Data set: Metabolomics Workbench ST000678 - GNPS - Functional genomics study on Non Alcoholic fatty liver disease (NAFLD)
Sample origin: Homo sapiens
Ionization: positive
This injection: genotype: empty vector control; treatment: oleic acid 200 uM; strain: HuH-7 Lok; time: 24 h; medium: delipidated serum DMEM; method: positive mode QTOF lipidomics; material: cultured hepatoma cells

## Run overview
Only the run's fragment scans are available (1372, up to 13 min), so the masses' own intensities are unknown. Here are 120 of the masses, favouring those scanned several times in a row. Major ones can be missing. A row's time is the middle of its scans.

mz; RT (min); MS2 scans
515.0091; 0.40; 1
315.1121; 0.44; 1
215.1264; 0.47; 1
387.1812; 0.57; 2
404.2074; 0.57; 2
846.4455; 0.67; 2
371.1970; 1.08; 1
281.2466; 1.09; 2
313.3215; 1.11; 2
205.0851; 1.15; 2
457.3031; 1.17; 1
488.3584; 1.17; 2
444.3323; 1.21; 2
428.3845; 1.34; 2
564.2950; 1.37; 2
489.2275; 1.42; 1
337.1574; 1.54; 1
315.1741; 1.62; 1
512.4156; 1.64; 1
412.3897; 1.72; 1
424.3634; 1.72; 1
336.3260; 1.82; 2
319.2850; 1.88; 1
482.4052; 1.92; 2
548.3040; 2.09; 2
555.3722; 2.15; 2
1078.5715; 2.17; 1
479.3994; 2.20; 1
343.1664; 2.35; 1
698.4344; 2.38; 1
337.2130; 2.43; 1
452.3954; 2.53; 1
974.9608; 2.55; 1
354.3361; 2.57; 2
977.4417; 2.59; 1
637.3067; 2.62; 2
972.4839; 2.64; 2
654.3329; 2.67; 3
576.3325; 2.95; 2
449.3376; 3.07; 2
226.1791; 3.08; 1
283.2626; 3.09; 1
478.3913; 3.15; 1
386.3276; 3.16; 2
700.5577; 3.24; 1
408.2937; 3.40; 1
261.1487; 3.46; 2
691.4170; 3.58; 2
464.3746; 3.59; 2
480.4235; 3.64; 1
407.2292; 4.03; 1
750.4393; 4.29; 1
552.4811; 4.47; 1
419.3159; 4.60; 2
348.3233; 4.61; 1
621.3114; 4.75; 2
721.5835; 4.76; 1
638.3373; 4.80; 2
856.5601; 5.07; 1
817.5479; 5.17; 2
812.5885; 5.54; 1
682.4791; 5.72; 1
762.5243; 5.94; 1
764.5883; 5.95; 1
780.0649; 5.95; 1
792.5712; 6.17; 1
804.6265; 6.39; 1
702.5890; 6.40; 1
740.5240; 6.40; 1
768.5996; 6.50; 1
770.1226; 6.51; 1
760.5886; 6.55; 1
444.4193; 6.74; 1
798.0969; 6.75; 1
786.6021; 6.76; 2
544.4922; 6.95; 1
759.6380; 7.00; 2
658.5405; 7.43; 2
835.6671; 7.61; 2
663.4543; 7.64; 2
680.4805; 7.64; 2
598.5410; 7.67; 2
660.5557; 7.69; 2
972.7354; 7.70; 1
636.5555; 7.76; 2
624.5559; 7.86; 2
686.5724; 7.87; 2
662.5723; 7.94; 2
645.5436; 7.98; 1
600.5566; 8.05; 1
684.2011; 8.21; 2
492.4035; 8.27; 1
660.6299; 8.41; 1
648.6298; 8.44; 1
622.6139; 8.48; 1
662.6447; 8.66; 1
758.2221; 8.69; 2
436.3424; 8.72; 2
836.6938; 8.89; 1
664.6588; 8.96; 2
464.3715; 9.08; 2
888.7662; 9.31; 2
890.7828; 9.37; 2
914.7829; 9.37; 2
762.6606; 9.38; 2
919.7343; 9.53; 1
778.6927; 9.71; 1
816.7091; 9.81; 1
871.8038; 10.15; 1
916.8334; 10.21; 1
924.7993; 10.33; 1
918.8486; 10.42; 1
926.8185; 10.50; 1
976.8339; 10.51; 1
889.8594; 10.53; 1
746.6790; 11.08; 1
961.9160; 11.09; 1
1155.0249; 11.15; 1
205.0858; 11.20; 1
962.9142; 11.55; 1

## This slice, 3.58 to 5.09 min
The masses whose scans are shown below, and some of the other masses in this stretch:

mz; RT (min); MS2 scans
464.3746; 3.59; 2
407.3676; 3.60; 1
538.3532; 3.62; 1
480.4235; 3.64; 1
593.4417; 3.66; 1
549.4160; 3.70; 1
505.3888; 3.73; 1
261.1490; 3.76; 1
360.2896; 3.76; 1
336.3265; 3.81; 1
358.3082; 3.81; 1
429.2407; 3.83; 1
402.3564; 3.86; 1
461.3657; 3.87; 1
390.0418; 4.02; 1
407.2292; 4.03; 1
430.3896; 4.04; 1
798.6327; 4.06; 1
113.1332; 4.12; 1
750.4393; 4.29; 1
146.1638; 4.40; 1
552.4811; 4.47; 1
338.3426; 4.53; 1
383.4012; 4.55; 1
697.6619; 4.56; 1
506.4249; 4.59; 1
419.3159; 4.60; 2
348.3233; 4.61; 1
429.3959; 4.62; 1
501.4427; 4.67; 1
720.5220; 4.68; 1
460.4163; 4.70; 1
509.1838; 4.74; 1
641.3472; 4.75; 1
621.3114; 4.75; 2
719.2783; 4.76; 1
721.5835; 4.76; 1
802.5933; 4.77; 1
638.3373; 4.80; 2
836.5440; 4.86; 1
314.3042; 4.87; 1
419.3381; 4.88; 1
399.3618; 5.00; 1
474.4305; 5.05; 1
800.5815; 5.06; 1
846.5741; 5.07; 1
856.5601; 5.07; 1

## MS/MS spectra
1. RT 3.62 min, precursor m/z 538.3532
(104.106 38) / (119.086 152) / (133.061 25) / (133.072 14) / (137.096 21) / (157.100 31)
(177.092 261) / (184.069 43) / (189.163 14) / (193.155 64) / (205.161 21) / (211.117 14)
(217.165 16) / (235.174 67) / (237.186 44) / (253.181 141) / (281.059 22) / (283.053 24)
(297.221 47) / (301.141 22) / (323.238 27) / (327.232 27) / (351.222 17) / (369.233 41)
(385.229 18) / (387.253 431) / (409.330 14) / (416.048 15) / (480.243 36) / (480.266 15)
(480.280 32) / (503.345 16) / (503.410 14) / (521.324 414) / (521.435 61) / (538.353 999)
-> Losses from the precursor: NH3 to 521.324. By mass alone: 119.086 C9H11+.

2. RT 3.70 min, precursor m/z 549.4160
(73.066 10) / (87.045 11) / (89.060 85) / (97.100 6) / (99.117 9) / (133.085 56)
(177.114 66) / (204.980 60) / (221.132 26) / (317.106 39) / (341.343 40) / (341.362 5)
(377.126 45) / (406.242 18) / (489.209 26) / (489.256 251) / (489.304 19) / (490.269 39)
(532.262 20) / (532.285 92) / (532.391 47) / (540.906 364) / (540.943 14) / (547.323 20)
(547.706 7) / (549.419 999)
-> Losses from the precursor: NH3 to 532.391. By mass alone: 89.060 C4H9O2+.

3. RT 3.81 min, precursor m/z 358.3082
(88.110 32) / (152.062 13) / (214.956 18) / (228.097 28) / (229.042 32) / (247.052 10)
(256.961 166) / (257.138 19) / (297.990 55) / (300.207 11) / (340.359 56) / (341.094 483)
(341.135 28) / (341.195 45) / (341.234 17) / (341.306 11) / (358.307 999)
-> Best ion formula, uncertain: C22H41NNaO+. This ion alone may not settle the call.

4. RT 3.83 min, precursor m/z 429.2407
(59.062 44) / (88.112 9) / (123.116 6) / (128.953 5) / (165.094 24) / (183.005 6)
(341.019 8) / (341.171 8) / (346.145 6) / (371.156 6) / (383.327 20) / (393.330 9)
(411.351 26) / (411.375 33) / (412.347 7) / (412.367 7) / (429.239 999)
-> By mass alone: 123.116 C9H15+, 88.112 C5H14N+.

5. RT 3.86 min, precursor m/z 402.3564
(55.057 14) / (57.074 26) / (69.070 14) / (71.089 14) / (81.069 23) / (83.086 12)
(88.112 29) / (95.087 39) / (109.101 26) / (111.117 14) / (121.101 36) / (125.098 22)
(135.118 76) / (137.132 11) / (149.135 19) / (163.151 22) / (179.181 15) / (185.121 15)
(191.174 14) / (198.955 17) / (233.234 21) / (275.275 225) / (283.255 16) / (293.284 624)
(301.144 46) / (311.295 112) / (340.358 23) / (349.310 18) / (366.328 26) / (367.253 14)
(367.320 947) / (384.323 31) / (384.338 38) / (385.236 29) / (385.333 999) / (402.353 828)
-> Losses from the precursor: H2O + NH3 to 367.320. Candidate ion formulas, none certain: C23H48NO4+, score 0.77. The first would be C23H44O4 as [M+NH4]+. Assuming C23H48NO4+: fragments: 385.333 C23H45O4+, 367.320 C23H43O3+, 311.295 C20H39O2+, 293.284 C20H37O+, 135.118 C10H15+. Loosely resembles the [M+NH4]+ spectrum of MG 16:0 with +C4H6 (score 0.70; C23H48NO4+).

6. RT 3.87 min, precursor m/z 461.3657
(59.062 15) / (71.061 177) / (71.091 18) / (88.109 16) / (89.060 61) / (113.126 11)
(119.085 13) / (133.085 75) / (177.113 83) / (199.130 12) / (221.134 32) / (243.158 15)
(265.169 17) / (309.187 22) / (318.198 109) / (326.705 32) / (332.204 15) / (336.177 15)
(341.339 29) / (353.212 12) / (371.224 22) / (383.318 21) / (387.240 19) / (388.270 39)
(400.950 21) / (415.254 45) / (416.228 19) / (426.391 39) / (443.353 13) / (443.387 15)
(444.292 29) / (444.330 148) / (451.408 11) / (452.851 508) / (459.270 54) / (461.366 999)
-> By mass alone: 89.060 C4H9O2+, 71.061 C3H7N2+.

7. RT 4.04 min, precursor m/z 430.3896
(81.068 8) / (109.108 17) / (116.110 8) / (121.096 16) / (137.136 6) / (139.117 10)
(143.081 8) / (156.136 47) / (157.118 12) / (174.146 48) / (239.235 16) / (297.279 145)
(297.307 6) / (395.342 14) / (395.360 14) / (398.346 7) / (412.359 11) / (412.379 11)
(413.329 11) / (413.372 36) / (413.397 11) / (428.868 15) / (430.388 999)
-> Best ion formula, uncertain: C25H52NO4+.

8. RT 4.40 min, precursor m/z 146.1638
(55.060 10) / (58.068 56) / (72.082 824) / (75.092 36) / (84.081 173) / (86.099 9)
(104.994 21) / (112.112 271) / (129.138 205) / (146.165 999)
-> Losses from the precursor: NH3 to 129.138. By mass alone: 129.138 C7H17N2+.

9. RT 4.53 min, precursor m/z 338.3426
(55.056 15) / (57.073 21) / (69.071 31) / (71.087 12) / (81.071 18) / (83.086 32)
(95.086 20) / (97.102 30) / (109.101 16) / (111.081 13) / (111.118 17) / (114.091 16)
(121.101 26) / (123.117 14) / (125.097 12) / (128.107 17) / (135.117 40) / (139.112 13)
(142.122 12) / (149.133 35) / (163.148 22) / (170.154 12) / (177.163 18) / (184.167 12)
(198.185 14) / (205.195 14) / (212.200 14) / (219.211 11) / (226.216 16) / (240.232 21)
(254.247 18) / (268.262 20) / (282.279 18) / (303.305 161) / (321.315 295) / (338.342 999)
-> [M+H]+ of FA 22:1 amide, C22H43NO; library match, given at the level the spectrum supports. (fatty acid amide).
Fragment ions:
- 81.071: C6H9+
- 83.086: C6H11+
- 95.086: C7H11+
- 97.102: C7H13+
- 109.101: C8H13+
- 111.081: C7H11O+
- 111.118: C8H15+
- 114.091: C6H12NO+
- 121.101: C9H13+
- 123.117: C9H15+
- 125.097: C8H13O+
- 128.107: C7H14NO+
- 135.117: C10H15+
- 139.112: C9H15O+
- 142.122: C8H16NO+
- 149.133: C11H17+
- 163.148: C12H19+
- 170.154: C10H20NO+
- 177.163: C13H21+
- 198.185: C12H24NO+
- 212.200: C13H26NO+
- 226.216: C14H28NO+
- 240.232: C15H30NO+
- 254.247: C16H32NO+
- 268.262: C17H34NO+
- 282.279: C18H36NO+
- 303.305: C22H39+
- 321.315: C22H41O+
- 338.342: precursor

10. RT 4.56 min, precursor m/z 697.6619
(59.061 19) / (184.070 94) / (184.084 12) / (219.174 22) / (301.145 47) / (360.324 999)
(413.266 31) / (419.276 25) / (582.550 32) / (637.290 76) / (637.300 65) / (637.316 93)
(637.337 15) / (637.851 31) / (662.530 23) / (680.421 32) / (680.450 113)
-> Elutes with scan 9, and together they fit one molecule, C22H43NO, as [M+H]+ there and [2M+Na]+ here. That would make the ion C44H86N2NaO2+.

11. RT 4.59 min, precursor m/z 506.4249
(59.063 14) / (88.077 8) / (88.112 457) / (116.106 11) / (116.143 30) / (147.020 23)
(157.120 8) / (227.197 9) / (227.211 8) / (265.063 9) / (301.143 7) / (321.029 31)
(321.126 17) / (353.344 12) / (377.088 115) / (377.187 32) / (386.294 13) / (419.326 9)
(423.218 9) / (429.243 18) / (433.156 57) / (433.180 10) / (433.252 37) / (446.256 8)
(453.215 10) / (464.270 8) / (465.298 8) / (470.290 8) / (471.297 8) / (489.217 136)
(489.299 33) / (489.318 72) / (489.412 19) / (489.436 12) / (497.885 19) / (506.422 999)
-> By mass alone: 116.143 C7H18N+, 88.112 C5H14N+.

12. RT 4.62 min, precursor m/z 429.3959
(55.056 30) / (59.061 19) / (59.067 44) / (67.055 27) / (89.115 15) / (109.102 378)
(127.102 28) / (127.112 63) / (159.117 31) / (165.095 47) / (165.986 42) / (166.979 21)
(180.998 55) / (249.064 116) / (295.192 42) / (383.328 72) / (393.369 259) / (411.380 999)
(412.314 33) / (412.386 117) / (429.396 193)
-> Candidate ion formulas, none certain: C26H53O4+, score 0.55. The first would be C26H52O4 as [M+H]+. Assuming C26H53O4+: assigned ions: 411.380 C26H51O3+, 127.112 C8H15O+, 109.102 C8H13+.

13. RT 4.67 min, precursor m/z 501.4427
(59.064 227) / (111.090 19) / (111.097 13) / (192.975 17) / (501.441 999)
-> Best ion formula, uncertain: C32H57N2O2+. This ion alone may not settle the call.

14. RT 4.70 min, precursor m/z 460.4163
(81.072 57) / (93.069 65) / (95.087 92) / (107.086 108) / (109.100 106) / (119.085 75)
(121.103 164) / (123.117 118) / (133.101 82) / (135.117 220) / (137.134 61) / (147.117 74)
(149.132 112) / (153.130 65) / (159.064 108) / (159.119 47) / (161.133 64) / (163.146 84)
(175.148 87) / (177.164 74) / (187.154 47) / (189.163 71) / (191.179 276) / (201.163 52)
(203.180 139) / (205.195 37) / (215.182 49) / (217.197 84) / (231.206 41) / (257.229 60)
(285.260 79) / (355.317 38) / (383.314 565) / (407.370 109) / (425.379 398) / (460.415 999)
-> Likely formula C30H50O2 ([M+NH4]+, ion C30H54NO2+).
Ranked candidates for C30H50O2 [M+NH4]+:
- diepoxysqualene, CC(=CCCC=C(C)CCC=C(C)CCC1OC1(C)C)CCC=C(C)CCC1OC1(C)C 0.15
- alpha-Onocerin, C=C1CCC2C(C)(C)C(O)CCC2(C)C1CCC1C(=C)CCC2C(C)(C)C(O)CCC12C 0.06
- Lup-20(29)-ene-2alpha,3beta-diol, C=C(C)C1CCC2(C)CCC3(C)C(CCC4C5(C)CC(O)C(O)C(C)(C)C5CCC43C)C12 0.04
- 29-Hydroxyfriedelan-3-one, CC1C(=O)CCC2C1(C)CCC1C2(C)CCC2(C)C3CC(C)(CO)CCC3(C)CCC12C 0.03
- other 0.72
Fragment ions:
- 107.086: C8H11+
- 109.100: C8H13+
- 119.085: C9H11+
- 123.117: C9H15+
- 133.101: C10H13+
- 135.117: C10H15+
- 147.117: C11H15+
- 149.132: C11H17+
- 161.133: C12H17+
- 175.148: C13H19+
- 177.164: C13H21+
- 189.163: C14H21+
- 191.179: C14H23+
- 201.163: C15H21+
- 203.180: C15H23+
- 205.195: C15H25+
- 425.379: C30H49O+
- 460.415: precursor

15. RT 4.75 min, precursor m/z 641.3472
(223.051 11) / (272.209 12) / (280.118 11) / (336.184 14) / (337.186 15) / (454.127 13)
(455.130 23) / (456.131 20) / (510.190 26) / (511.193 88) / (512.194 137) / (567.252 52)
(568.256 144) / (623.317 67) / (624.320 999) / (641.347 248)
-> Losses from the precursor: NH3 to 624.320.

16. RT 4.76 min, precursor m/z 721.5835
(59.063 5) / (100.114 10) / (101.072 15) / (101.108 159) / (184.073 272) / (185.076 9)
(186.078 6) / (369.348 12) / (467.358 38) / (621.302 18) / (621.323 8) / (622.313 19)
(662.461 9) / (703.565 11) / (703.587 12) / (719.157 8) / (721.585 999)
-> By mass alone: 101.108 C5H13N2+, 101.072 C4H9N2O+. Candidate ion formulas, none certain: C39H82N2O7P+, score 0.11.

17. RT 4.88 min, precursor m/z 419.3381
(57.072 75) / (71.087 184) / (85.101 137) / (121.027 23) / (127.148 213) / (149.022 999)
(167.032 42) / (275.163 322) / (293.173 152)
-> By mass alone: 127.148 C9H19+, 85.101 C6H13+.

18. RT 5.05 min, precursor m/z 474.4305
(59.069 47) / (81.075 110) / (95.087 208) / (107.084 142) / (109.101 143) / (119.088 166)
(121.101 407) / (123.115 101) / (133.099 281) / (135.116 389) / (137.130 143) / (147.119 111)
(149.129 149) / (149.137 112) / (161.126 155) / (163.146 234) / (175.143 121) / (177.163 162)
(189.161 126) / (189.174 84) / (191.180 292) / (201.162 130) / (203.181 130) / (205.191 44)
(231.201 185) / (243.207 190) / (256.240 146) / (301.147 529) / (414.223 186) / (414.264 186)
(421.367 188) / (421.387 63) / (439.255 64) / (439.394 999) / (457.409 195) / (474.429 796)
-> Best ion formula, uncertain: C31H56NO2+.

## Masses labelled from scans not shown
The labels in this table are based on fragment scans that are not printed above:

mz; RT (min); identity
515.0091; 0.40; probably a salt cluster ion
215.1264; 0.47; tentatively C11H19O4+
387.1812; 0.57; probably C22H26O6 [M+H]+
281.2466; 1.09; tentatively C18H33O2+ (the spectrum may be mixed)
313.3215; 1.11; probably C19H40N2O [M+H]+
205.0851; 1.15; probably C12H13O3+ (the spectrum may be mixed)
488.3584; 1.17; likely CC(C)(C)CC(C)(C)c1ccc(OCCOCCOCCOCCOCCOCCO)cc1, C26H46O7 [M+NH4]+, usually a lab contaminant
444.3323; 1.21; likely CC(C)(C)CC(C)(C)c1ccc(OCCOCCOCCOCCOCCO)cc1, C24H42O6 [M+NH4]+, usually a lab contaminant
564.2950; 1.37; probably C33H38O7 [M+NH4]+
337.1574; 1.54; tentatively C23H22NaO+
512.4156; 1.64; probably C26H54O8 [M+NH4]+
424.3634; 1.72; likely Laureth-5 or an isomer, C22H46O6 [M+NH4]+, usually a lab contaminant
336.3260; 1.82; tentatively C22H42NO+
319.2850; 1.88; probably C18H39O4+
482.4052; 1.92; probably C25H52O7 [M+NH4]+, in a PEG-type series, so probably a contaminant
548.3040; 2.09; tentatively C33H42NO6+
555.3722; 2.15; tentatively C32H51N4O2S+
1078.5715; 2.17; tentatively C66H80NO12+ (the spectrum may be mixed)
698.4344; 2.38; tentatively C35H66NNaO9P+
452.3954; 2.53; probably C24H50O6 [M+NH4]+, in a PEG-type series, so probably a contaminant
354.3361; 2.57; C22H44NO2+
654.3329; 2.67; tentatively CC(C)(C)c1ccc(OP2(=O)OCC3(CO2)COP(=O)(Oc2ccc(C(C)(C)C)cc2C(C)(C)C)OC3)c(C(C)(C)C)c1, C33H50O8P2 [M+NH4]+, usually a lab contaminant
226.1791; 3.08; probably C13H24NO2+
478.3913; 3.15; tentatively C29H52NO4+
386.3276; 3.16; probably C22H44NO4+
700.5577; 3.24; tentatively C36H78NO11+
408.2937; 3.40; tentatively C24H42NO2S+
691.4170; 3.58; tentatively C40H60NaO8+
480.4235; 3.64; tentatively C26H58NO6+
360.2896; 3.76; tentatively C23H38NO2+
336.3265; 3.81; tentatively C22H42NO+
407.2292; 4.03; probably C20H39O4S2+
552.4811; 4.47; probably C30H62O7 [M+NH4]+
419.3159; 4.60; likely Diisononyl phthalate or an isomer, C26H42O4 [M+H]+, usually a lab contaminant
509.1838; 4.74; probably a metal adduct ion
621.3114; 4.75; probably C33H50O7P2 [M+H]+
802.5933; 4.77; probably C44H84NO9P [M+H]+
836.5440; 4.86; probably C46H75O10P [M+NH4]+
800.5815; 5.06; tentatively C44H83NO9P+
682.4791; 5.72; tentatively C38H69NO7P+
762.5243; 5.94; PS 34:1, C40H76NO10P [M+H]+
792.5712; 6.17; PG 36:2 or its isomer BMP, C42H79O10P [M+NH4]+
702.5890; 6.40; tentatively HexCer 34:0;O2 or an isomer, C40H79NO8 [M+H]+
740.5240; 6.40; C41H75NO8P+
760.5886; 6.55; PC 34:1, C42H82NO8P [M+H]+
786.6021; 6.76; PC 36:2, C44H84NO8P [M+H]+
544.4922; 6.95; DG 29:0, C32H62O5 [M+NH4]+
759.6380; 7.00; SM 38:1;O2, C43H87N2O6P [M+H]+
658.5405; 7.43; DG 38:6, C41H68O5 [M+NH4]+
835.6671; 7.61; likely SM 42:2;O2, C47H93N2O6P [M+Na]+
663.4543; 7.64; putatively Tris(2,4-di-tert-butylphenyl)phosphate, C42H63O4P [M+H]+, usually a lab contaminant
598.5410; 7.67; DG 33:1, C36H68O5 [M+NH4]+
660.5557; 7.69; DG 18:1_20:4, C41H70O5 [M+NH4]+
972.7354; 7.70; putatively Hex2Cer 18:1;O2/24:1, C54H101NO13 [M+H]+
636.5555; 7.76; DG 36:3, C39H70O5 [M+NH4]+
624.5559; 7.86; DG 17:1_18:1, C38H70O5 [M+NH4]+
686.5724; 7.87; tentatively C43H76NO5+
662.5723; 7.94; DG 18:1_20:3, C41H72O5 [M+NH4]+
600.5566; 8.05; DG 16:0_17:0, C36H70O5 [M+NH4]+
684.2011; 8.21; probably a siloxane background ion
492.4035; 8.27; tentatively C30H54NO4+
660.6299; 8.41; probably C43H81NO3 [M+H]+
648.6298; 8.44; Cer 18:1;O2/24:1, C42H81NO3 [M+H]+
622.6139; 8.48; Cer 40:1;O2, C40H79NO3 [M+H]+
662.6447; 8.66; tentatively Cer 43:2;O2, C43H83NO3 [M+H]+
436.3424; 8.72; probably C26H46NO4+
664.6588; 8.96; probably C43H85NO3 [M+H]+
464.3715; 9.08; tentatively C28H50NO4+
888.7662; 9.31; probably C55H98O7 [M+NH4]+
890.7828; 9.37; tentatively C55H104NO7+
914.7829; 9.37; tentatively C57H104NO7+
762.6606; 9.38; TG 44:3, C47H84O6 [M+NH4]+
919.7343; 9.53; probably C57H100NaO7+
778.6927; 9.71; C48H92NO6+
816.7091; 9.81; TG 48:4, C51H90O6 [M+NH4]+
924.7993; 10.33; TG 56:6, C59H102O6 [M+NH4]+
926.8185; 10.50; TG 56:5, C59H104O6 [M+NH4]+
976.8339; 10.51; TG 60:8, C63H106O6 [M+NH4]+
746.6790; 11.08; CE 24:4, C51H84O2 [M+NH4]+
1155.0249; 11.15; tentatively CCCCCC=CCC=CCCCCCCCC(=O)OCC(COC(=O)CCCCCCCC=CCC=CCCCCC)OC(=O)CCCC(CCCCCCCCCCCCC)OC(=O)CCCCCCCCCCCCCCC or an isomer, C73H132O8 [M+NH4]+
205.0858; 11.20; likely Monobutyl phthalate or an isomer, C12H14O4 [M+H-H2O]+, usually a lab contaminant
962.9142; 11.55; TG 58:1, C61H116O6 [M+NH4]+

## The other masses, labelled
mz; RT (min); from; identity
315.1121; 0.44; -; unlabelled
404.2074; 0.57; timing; probably [M+NH4]+ of the molecule that gives 387.1812 (C22H26O6)
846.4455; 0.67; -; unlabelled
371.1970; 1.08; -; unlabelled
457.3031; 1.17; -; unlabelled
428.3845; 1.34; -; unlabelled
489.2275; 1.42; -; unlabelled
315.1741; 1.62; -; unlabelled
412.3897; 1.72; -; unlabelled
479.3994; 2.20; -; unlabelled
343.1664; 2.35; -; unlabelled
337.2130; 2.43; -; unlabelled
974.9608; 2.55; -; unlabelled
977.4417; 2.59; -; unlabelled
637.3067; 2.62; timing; probably [M+H]+ of the molecule that gives 654.3329 (C33H50O8P2), usually a lab contaminant
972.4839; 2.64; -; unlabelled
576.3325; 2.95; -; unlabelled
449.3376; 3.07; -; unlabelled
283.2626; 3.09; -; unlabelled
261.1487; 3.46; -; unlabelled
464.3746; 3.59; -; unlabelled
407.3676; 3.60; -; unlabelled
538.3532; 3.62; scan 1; unlabelled
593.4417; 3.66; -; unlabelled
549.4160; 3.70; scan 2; unlabelled
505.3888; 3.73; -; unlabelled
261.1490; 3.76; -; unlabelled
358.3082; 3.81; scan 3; tentatively C22H41NNaO+
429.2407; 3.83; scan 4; unlabelled
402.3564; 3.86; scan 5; unlabelled
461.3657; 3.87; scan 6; unlabelled
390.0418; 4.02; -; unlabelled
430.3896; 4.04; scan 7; tentatively C25H52NO4+
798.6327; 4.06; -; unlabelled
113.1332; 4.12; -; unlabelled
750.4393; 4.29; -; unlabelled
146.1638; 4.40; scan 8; unlabelled
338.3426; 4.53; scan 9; putatively FA 22:1 amide, C22H43NO [M+H]+, usually a lab contaminant
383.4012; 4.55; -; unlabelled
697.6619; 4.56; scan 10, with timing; probably [2M+Na]+ of the molecule that gives 338.3426 (putatively FA 22:1 amide), usually a lab contaminant
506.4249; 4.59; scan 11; unlabelled
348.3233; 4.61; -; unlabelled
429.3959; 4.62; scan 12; unlabelled
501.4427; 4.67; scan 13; tentatively C32H57N2O2+
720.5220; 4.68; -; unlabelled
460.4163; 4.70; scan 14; probably C30H50O2 [M+NH4]+
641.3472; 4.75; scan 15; unlabelled
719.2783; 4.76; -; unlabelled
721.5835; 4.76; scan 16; unlabelled
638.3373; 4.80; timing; probably [M+NH4]+ of the molecule that gives 621.3114 (C33H50O7P2)
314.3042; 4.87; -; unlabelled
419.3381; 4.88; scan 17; unlabelled
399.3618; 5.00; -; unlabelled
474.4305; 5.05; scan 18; tentatively C31H56NO2+
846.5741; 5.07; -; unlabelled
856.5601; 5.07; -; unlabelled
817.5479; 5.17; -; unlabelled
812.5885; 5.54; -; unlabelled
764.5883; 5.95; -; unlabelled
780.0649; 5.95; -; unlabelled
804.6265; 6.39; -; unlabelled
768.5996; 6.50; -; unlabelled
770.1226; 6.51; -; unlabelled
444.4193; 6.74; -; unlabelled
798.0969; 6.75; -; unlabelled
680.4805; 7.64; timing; probably [M+NH4]+ of the molecule that gives 663.4543 (putatively Tris(2,4-di-tert-butylphenyl)phosphate), usually a lab contaminant
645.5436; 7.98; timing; probably [M+H]+ of the molecule that gives 662.5723 (DG 18:1_20:3)
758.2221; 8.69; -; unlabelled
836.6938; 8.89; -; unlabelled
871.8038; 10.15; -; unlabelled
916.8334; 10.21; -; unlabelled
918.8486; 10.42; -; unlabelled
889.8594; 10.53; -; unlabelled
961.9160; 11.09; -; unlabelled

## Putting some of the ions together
- At 0.57 min, 2 masses probably come from one molecule, C22H26O6: 387.1812 [M+H]+ and 404.2074 [M+NH4]+.
- At 2.67 min, 2 masses probably come from one molecule, tentatively CC(C)(C)c1ccc(OP2(=O)OCC3(CO2)COP(=O)(Oc2ccc(C(C)(C)C)cc2C(C)(C)C)OC3)c(C(C)(C)C)c1 (C33H50O8P2), usually a lab contaminant: 654.3329 [M+NH4]+ and 637.3067 [M+H]+.
- At 4.53 min, 2 masses probably come from one molecule, putatively FA 22:1 amide (C22H43NO), usually a lab contaminant: 338.3426 [M+H]+ and 697.6619 [2M+Na]+.
- At 4.75 min, 2 masses probably come from one molecule, C33H50O7P2: 621.3114 [M+H]+ and 638.3373 [M+NH4]+.
- At 7.64 min, 2 masses probably come from one molecule, putatively Tris(2,4-di-tert-butylphenyl)phosphate (C42H63O4P), usually a lab contaminant: 663.4543 [M+H]+ and 680.4805 [M+NH4]+.
- At 7.94 min, 2 masses probably come from one molecule, DG 18:1_20:3 (C41H72O5): 662.5723 [M+NH4]+ and 645.5436 [M+H]+.